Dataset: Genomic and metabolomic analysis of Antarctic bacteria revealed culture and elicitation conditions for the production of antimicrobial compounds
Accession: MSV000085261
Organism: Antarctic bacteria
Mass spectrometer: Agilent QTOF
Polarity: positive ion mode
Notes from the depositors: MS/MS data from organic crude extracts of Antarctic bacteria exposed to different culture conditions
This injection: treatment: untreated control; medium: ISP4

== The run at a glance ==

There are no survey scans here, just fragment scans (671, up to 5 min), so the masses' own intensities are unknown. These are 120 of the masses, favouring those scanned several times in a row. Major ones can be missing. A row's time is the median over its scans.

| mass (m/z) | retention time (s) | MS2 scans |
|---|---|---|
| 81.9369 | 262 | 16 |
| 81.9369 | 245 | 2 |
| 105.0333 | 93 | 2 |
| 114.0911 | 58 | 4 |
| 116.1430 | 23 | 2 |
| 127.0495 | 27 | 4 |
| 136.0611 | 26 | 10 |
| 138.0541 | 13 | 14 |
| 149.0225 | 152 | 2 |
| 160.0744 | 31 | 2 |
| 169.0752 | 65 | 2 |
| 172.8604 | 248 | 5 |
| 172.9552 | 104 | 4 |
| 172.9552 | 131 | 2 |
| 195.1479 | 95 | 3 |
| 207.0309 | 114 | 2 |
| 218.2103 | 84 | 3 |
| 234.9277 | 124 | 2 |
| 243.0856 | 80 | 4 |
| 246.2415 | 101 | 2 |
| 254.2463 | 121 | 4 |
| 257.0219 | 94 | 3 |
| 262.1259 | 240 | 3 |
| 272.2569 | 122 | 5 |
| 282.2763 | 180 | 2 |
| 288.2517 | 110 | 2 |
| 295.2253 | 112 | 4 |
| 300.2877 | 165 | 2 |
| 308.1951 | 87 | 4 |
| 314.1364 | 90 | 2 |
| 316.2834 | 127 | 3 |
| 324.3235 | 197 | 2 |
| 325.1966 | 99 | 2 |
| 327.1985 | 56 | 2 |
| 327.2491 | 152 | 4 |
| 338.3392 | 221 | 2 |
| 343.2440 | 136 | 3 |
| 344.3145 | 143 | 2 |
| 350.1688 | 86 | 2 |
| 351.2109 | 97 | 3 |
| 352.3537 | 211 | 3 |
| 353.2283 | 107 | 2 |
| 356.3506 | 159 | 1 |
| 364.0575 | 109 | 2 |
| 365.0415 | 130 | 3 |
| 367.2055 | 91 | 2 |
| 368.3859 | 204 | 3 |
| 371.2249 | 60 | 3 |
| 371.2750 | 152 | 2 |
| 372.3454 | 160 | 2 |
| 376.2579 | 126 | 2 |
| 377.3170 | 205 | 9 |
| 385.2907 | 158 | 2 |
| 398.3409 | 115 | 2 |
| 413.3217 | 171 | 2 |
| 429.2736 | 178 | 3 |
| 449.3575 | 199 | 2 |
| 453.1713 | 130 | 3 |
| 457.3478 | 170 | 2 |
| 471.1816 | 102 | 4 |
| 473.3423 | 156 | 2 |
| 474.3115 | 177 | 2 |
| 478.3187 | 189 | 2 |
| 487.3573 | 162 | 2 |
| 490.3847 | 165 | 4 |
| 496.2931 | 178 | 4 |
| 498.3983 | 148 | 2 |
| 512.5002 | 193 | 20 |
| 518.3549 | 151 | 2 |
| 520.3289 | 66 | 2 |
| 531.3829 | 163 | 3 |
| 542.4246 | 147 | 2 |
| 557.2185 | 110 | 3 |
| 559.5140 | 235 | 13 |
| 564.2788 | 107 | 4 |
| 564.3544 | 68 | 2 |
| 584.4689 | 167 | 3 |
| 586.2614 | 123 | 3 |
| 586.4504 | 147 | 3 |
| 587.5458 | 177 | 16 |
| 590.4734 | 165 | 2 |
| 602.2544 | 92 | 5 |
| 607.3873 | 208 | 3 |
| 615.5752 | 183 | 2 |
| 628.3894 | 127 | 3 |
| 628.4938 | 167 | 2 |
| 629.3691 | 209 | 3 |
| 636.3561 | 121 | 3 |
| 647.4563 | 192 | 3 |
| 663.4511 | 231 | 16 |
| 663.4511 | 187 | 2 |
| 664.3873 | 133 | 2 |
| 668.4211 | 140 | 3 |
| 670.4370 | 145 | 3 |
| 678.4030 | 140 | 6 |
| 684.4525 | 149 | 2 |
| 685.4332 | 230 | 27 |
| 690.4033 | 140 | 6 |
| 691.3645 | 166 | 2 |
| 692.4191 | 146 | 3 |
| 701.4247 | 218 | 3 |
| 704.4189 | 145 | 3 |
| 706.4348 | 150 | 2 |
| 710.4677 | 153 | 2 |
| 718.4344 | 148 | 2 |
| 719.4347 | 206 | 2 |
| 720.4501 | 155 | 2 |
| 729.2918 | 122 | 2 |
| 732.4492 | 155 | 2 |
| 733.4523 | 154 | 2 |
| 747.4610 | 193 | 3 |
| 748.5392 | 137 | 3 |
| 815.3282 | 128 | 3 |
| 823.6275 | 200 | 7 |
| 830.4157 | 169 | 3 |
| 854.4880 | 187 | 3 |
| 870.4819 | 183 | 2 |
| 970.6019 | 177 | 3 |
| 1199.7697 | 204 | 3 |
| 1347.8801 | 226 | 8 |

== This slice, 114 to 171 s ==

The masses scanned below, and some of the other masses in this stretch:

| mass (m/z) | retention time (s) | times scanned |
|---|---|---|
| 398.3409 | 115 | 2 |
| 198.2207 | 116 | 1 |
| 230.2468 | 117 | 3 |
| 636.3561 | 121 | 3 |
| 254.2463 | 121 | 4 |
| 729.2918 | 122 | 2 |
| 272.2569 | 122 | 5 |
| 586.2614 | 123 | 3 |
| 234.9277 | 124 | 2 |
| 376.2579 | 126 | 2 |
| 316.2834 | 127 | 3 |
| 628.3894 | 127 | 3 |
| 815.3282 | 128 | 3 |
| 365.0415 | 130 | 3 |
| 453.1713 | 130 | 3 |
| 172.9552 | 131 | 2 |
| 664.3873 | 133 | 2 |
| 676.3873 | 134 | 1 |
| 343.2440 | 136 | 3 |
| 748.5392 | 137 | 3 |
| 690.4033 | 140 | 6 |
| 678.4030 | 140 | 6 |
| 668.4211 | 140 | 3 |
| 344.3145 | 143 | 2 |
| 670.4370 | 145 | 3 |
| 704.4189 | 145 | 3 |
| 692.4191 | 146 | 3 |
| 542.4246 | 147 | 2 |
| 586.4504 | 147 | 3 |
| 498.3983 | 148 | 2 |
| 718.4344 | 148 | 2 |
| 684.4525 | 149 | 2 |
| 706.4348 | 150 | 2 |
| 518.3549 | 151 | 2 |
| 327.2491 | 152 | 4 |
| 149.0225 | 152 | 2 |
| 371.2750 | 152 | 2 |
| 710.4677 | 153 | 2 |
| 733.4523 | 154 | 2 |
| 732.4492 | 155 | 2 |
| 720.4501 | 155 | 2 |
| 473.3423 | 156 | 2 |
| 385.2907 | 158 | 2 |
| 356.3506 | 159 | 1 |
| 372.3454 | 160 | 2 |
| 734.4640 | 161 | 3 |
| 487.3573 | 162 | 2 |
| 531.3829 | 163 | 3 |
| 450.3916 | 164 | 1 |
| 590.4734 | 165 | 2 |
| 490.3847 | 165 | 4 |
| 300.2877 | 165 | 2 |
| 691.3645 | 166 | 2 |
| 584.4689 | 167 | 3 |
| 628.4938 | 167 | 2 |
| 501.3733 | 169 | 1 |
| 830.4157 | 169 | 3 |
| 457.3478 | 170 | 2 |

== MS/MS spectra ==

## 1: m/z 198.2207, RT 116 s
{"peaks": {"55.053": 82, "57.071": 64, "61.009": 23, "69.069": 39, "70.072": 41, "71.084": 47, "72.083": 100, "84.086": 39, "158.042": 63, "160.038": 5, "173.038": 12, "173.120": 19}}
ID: Best ion formula, uncertain: C13H28N+. Some main peaks are unassigned, so the spectrum may be mixed.

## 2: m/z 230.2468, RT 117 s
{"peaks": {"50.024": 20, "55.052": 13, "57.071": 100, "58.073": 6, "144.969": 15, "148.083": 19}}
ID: Best ion formula, uncertain: C14H32NO+. Confidence 0.83.
Peaks:
57.071: C4H9+

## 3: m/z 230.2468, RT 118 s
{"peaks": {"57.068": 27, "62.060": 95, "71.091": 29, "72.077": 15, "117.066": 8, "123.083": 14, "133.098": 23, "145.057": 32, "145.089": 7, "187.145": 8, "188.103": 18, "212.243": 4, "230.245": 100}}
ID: C14H32NO+; most likely C14H31NO as [M+H]+. No structure assigned.

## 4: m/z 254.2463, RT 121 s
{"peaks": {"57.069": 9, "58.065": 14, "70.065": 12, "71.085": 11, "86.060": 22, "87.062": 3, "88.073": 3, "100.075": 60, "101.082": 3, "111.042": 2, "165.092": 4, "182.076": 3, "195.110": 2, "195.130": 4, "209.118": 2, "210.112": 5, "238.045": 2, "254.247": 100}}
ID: C16H32NO+; most likely C16H31NO as [M+H]+. No structure assigned. Confidence 0.75.
Peaks:
57.069: C4H9+
58.065: C3H8N+
70.065: C4H8N+
71.085: C5H11+
86.060: C4H8NO+
100.075: C5H10NO+
254.247: precursor

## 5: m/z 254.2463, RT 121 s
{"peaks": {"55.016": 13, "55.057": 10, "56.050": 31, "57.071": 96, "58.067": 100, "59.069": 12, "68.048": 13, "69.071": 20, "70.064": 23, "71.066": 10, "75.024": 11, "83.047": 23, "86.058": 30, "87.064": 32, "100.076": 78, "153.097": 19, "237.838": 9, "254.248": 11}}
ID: Best ion formula, uncertain: C16H32NO+. This scan alone may not settle the call. Confidence 0.79.
Peaks:
56.050: C3H6N+
57.071: C4H9+
68.048: C4H6N+
69.071: C5H9+
70.064: C4H8N+
100.076: C5H10NO+
254.248: precursor

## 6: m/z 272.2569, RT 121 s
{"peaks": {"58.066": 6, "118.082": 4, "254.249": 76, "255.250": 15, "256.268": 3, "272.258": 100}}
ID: C16H34NO2+; most likely C16H33NO2 as [M+H]+. No structure assigned. This scan alone may not settle the call. Confidence 0.84.
Peaks:
58.066: C3H8N+
254.249: C16H32NO+ loss of H2O
272.258: precursor
Chance of each structure for C16H33NO2 [M+H]+:
delmopinol, CCCC(CCC)CCCC1COCCN1CCO 31%
none of these 69%

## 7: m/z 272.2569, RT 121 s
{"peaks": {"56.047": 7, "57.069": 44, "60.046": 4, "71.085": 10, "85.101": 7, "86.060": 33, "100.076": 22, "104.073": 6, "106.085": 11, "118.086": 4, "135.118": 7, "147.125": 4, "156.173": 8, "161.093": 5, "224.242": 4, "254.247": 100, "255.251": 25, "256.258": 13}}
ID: C16H34NO2+; most likely C16H33NO2 as [M+H]+. No structure assigned. Confidence 0.77.
Peaks:
57.069: C4H9+
71.085: C5H11+
85.101: C6H13+
86.060: C4H8NO+
100.076: C5H10NO+
106.085: C4H12NO2+
156.173: C10H22N+
254.247: C16H32NO+ loss of H2O
Chance of each structure for C16H33NO2 [M+H]+:
CCCCCCCCCCCCN1CCOC(O)C1 (in silico) 11%
none of these 89%

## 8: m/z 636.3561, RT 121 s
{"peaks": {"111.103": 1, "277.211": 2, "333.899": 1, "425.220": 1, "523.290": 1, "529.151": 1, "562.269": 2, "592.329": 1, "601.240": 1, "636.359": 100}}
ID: C29H51N5NaO9+; most likely C29H51N5O9 as [M+Na]+. No structure assigned. This ion alone may not settle the call. Confidence 0.78.
Peaks:
562.269: C26H41N3NaO9+ loss of C3H10N2
636.359: precursor

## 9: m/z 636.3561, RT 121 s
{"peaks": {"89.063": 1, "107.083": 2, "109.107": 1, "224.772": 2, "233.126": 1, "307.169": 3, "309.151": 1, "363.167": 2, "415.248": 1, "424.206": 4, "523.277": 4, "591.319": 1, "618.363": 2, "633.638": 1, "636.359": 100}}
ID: C29H51N5NaO9+; most likely C29H51N5O9 as [M+Na]+. No structure assigned. This ion alone may not settle the call. Confidence 0.78.

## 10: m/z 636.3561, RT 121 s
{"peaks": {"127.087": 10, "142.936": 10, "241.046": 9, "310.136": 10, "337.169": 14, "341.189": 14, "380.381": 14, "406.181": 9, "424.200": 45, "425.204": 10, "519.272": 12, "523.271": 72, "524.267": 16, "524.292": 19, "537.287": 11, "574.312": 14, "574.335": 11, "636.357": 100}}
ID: Best ion formula, uncertain: C29H51N5NaO9+. This ion alone may not settle the call. Confidence 0.71.
Peaks:
127.087: C6H11N2O+
574.312: C28H45N3NaO8+ loss of CH6N2O
636.357: precursor

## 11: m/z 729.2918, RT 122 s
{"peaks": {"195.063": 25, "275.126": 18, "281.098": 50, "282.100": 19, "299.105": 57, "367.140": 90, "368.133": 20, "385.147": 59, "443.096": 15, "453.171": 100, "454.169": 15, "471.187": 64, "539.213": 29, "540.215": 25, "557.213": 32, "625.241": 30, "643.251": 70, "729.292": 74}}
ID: C32H50NaO17+; most likely C32H50O17 as [M+Na]+. No structure assigned. Confidence 0.90. Class: Carboxylic acids and derivatives.
Peaks:
367.140: C18H23O8+
443.096: C13H24NaO15+
557.213: C24H38NaO13+
643.251: C28H44NaO15+ loss of C4H6O2
729.292: precursor
Chance of each structure for C32H50O17 [M+Na]+:
CC(O)CC(=O)OC(C)CC(=O)OC(C)CC(=O)OC(C)CC(=O)OC(C)CC(=O)OC(C)CC(=O)OC(C)CC(=O)OC(C)CC(=O)O (in silico) 22%
none of these 78%

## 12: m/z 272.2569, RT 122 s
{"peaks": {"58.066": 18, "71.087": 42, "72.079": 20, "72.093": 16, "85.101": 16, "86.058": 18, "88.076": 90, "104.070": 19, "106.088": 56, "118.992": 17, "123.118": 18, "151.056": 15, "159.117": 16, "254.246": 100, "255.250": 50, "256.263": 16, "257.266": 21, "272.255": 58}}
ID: C16H34NO2+; most likely C16H33NO2 as [M+H]+. No structure assigned. Confidence 0.75.
Peaks:
58.066: C3H8N+
71.087: C5H11+
85.101: C6H13+
88.076: C4H10NO+
104.070: C4H10NO2+
123.118: C9H15+
254.246: C16H32NO+ loss of H2O
272.255: precursor
Chance of each structure for C16H33NO2 [M+H]+:
delmopinol, CCCC(CCC)CCCC1COCCN1CCO 25%
3-dehydrohexadecasphinganine, CCCCCCCCCCCCCC(=O)C(N)CO 9%
2-(Dodecyldimethylammonio)acetate, CCCCCCCCCCCC[N+](C)(C)CC(=O)[O-] 3%
none of these 63%

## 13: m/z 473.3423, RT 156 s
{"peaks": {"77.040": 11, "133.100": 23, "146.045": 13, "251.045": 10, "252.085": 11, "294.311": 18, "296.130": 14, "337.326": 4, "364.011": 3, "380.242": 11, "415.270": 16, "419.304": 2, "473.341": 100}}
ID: Best ion formula, uncertain: C24H50NaO7+. This ion alone may not settle the call.

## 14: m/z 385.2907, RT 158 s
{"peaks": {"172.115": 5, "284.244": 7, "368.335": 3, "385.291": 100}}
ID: Composition C20H42NaO5+; not identified further. This ion alone may not settle the call.

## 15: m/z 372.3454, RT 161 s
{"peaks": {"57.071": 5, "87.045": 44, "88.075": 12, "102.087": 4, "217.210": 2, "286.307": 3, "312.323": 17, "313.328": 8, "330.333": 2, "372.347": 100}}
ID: C22H46NO3+; most likely C22H45NO3 as [M+H]+. No structure assigned. Confidence 0.75.
Peaks:
57.071: C4H9+
87.045: C4H7O2+
88.075: C4H10NO+
286.307: C18H40NO+ loss of C4H6O2
312.323: C20H42NO+ loss of C2H4O2
330.333: C20H44NO2+ loss of C2H2O
372.347: precursor
Chance of each structure for C22H45NO3 [M+H]+:
CCCCCCCCCCCCCCCCN(CCO)CCOC(C)=O (in silico) 17%
none of these 83%

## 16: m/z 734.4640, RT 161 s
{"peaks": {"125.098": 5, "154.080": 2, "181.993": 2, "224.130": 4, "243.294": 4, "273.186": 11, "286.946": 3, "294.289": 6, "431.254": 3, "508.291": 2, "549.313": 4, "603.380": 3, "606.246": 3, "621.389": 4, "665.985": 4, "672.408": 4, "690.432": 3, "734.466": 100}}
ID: Best ion formula, uncertain: C36H65N5NaO9+. This scan alone may not settle the call. Confidence 0.82.
Peaks:
690.432: C35H61N3NaO9+ loss of CH4N2
734.466: precursor

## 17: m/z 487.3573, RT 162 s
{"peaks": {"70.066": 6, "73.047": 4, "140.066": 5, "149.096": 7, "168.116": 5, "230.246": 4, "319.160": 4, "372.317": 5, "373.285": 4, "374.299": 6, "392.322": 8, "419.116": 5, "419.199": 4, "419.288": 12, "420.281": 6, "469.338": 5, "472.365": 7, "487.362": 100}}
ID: By mass alone: 70.066 C4H8N+. Often a marker: 70.066 (proline immonium); isomers are possible.

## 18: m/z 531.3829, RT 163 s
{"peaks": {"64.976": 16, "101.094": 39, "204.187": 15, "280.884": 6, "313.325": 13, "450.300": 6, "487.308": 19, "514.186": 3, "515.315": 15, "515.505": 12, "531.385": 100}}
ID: Composition C27H56NaO8+; not identified further. This ion alone may not settle the call.

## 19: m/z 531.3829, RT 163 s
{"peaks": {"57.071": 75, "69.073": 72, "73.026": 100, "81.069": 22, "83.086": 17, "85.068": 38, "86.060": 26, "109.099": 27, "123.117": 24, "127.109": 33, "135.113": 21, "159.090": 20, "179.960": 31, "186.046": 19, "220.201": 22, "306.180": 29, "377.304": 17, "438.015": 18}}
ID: Composition C27H56NaO8+; not identified further. This ion alone may not settle the call.

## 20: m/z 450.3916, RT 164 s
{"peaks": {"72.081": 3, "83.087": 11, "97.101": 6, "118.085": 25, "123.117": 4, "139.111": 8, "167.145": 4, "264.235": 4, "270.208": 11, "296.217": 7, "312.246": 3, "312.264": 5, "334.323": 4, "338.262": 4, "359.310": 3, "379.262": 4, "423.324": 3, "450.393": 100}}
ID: Best ion formula, uncertain: C28H52NO3+. This ion alone may not settle the call. Confidence 0.63.
Peaks:
72.081: C4H10N+
83.087: C6H11+
97.101: C7H13+
118.085: C5H12NO2+
123.117: C9H15+
139.111: C9H15O+
450.393: precursor

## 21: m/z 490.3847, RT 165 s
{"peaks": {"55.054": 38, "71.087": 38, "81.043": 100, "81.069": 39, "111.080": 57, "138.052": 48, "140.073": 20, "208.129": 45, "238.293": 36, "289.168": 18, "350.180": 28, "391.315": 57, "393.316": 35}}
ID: By mass alone: 71.087 C5H11+, 55.054 C4H7+.

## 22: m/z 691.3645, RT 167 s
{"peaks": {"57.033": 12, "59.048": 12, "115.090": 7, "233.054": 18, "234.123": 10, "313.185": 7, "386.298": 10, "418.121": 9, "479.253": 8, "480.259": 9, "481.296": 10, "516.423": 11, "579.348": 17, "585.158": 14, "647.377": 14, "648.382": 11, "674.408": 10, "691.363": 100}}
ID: Neutral losses: CO2 to 647.377. By mass alone: 59.048 C3H7O+, 57.033 C3H5O+.

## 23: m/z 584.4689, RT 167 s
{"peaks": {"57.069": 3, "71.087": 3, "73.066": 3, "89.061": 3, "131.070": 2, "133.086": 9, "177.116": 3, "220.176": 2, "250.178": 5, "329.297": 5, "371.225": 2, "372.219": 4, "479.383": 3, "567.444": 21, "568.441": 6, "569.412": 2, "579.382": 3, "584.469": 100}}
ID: Best ion formula, uncertain: C30H66NO9+. This scan alone may not settle the call. Confidence 0.72.
Peaks:
57.069: C4H9+
71.087: C5H11+
73.066: C4H9O+
89.061: C4H9O2+
131.070: C6H11O3+
133.086: C6H13O3+
250.178: C15H24NO2+
371.225: C16H35O9+
372.219: C15H34NO9+
567.444: C30H63O9+ loss of NH3
568.441: C29H62NO9+ loss of CH4
584.469: precursor

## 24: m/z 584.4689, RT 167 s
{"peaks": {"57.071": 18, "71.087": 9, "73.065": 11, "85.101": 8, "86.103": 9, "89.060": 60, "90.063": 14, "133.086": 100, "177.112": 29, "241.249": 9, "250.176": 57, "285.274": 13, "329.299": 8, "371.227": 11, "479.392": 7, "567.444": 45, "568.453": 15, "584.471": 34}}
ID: C30H66NO9+; most likely C30H62O9 as [M+NH4]+. No structure assigned. Confidence 0.80. Class: Organooxygen compounds.
Peaks:
57.071: C4H9+
71.087: C5H11+
73.065: C4H9O+
85.101: C6H13+
89.060: C4H9O2+
133.086: C6H13O3+
177.112: C8H17O4+
241.249: C16H33O+
371.227: C16H35O9+
479.392: C26H55O7+
567.444: C30H63O9+ loss of NH3
584.471: precursor
Chance of each structure for C30H62O9 [M+NH4]+:
CCCCCCCCCCCCCCOCCOCCOCCOCCOCCOCCOCCOCCO 39%
CCCCCCCCOCCOCCOCCOCCOCCOCCOCCOCCOCCCCCC 9%
CCCCCCCOCCOCCOCCOCCOCCOCCOCCOCCOCCCCCCC 6%
CCCCCCCCOCCOCCOCCOCCOCCOCCOCCOOCCCCCCCC 4%
none of these 42%

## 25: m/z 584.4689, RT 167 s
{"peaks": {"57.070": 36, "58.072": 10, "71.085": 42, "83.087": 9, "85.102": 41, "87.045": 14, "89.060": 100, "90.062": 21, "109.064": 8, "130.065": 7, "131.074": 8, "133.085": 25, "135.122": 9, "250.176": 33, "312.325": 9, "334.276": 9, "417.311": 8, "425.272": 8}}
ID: C30H66NO9+; most likely C30H62O9 as [M+NH4]+. No structure assigned. Confidence 0.74.
Peaks:
57.070: C4H9+
71.085: C5H11+
85.102: C6H13+
87.045: C4H7O2+
89.060: C4H9O2+
109.064: C7H9O+
133.085: C6H13O3+
312.325: C20H42NO+
Chance of each structure for C30H62O9 [M+NH4]+:
CCCCCCCCCCCCCCOCCOCCOCCOCCOCCOCCOCCOCCO 43%
CCCCCCCCOCCOCCOCCOCCOCCOCCOCCOCCOCCCCCC 6%
CCCCCCCCCCOCCOCCOCCOCCOCCOCCOCCOCCOCCCC 4%
CCCCCCCOCCOCCOCCOCCOCCOCCOCCOCCOCCCCCCC 4%
none of these 43%

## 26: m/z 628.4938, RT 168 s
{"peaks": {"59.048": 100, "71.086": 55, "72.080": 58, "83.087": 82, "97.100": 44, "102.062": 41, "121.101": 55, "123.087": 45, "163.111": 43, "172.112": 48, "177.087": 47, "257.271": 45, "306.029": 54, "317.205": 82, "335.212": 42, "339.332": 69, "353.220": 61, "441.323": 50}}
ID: By mass alone: 172.112 C12H14N+, 97.100 C7H13+, 72.080 C4H10N+, 71.086 C5H11+, 59.048 C3H7O+.

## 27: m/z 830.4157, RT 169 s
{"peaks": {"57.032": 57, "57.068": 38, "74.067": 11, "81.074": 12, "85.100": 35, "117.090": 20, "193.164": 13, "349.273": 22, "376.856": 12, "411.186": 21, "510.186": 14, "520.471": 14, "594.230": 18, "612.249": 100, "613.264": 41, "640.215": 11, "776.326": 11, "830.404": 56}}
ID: By mass alone: 85.100 C6H13+, 57.068 C4H9+, 57.032 C3H5O+.

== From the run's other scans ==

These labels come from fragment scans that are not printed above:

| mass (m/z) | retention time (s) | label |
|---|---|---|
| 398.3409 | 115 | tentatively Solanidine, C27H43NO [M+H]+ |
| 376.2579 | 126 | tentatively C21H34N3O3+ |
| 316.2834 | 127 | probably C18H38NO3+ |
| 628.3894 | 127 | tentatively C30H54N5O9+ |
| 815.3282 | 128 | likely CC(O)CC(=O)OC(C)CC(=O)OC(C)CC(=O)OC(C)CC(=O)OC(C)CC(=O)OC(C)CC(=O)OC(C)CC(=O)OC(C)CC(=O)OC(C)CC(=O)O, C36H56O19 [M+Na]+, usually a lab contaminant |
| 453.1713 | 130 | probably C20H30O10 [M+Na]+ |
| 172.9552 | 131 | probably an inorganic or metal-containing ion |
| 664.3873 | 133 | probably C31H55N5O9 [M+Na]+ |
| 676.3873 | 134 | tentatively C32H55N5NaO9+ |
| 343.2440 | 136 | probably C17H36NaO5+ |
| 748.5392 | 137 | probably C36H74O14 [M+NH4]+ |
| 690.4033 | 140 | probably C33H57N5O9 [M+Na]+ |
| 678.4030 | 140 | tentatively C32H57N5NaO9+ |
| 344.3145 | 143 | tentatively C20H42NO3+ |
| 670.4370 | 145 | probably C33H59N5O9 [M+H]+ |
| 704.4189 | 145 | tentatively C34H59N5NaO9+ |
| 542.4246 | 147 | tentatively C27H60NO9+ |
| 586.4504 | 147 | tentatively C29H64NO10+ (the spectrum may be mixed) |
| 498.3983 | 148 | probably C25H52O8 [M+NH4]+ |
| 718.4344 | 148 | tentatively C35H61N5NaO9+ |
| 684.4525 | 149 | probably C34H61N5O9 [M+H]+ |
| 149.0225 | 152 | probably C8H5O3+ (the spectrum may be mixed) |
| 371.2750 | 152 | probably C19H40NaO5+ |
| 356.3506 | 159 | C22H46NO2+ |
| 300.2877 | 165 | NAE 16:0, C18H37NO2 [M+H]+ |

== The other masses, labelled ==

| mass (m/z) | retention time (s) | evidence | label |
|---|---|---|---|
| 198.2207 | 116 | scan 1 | tentatively C13H28N+ (the spectrum may be mixed) |
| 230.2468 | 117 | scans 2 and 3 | probably C14H31NO [M+H]+ |
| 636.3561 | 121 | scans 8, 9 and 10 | probably C29H51N5O9 [M+Na]+ |
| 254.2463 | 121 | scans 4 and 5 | probably C16H31NO [M+H]+ |
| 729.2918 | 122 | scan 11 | probably C32H50O17 [M+Na]+ |
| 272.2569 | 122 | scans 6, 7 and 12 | probably C16H33NO2 [M+H]+ |
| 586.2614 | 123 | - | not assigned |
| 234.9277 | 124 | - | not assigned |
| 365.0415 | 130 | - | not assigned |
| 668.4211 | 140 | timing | probably [M+H]+ of the molecule that gives 690.4033 (C33H57N5O9) |
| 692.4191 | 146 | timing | probably [M+Na]+ of the molecule that gives 670.4370 (C33H59N5O9) |
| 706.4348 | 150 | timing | probably [M+Na]+ of the molecule that gives 684.4525 (C34H61N5O9) |
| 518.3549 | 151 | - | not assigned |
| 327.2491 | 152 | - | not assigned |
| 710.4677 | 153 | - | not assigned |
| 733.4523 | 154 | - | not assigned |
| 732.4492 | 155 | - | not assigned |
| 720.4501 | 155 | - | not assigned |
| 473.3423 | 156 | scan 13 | tentatively C24H50NaO7+ |
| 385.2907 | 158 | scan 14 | probably C20H42NaO5+ |
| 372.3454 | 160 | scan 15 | probably C22H45NO3 [M+H]+ |
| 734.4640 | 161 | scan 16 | tentatively C36H65N5NaO9+ |
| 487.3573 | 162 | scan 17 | not assigned |
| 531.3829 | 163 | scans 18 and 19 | probably C27H56NaO8+ |
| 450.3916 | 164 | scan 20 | tentatively C28H52NO3+ |
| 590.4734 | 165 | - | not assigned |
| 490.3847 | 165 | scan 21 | not assigned |
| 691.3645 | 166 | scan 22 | not assigned |
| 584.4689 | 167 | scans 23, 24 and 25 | probably C30H62O9 [M+NH4]+ |
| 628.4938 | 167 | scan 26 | not assigned |
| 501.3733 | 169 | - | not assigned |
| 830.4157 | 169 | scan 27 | not assigned |
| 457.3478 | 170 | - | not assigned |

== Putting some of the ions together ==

- At 140 s, 2 masses probably come from one molecule, C33H57N5O9: 690.4033 [M+Na]+ and 668.4211 [M+H]+.
- At 145 s, 2 masses probably come from one molecule, C33H59N5O9: 670.4370 [M+H]+ and 692.4191 [M+Na]+.
- At 149 s, 2 masses probably come from one molecule, C34H61N5O9: 684.4525 [M+H]+ and 706.4348 [M+Na]+.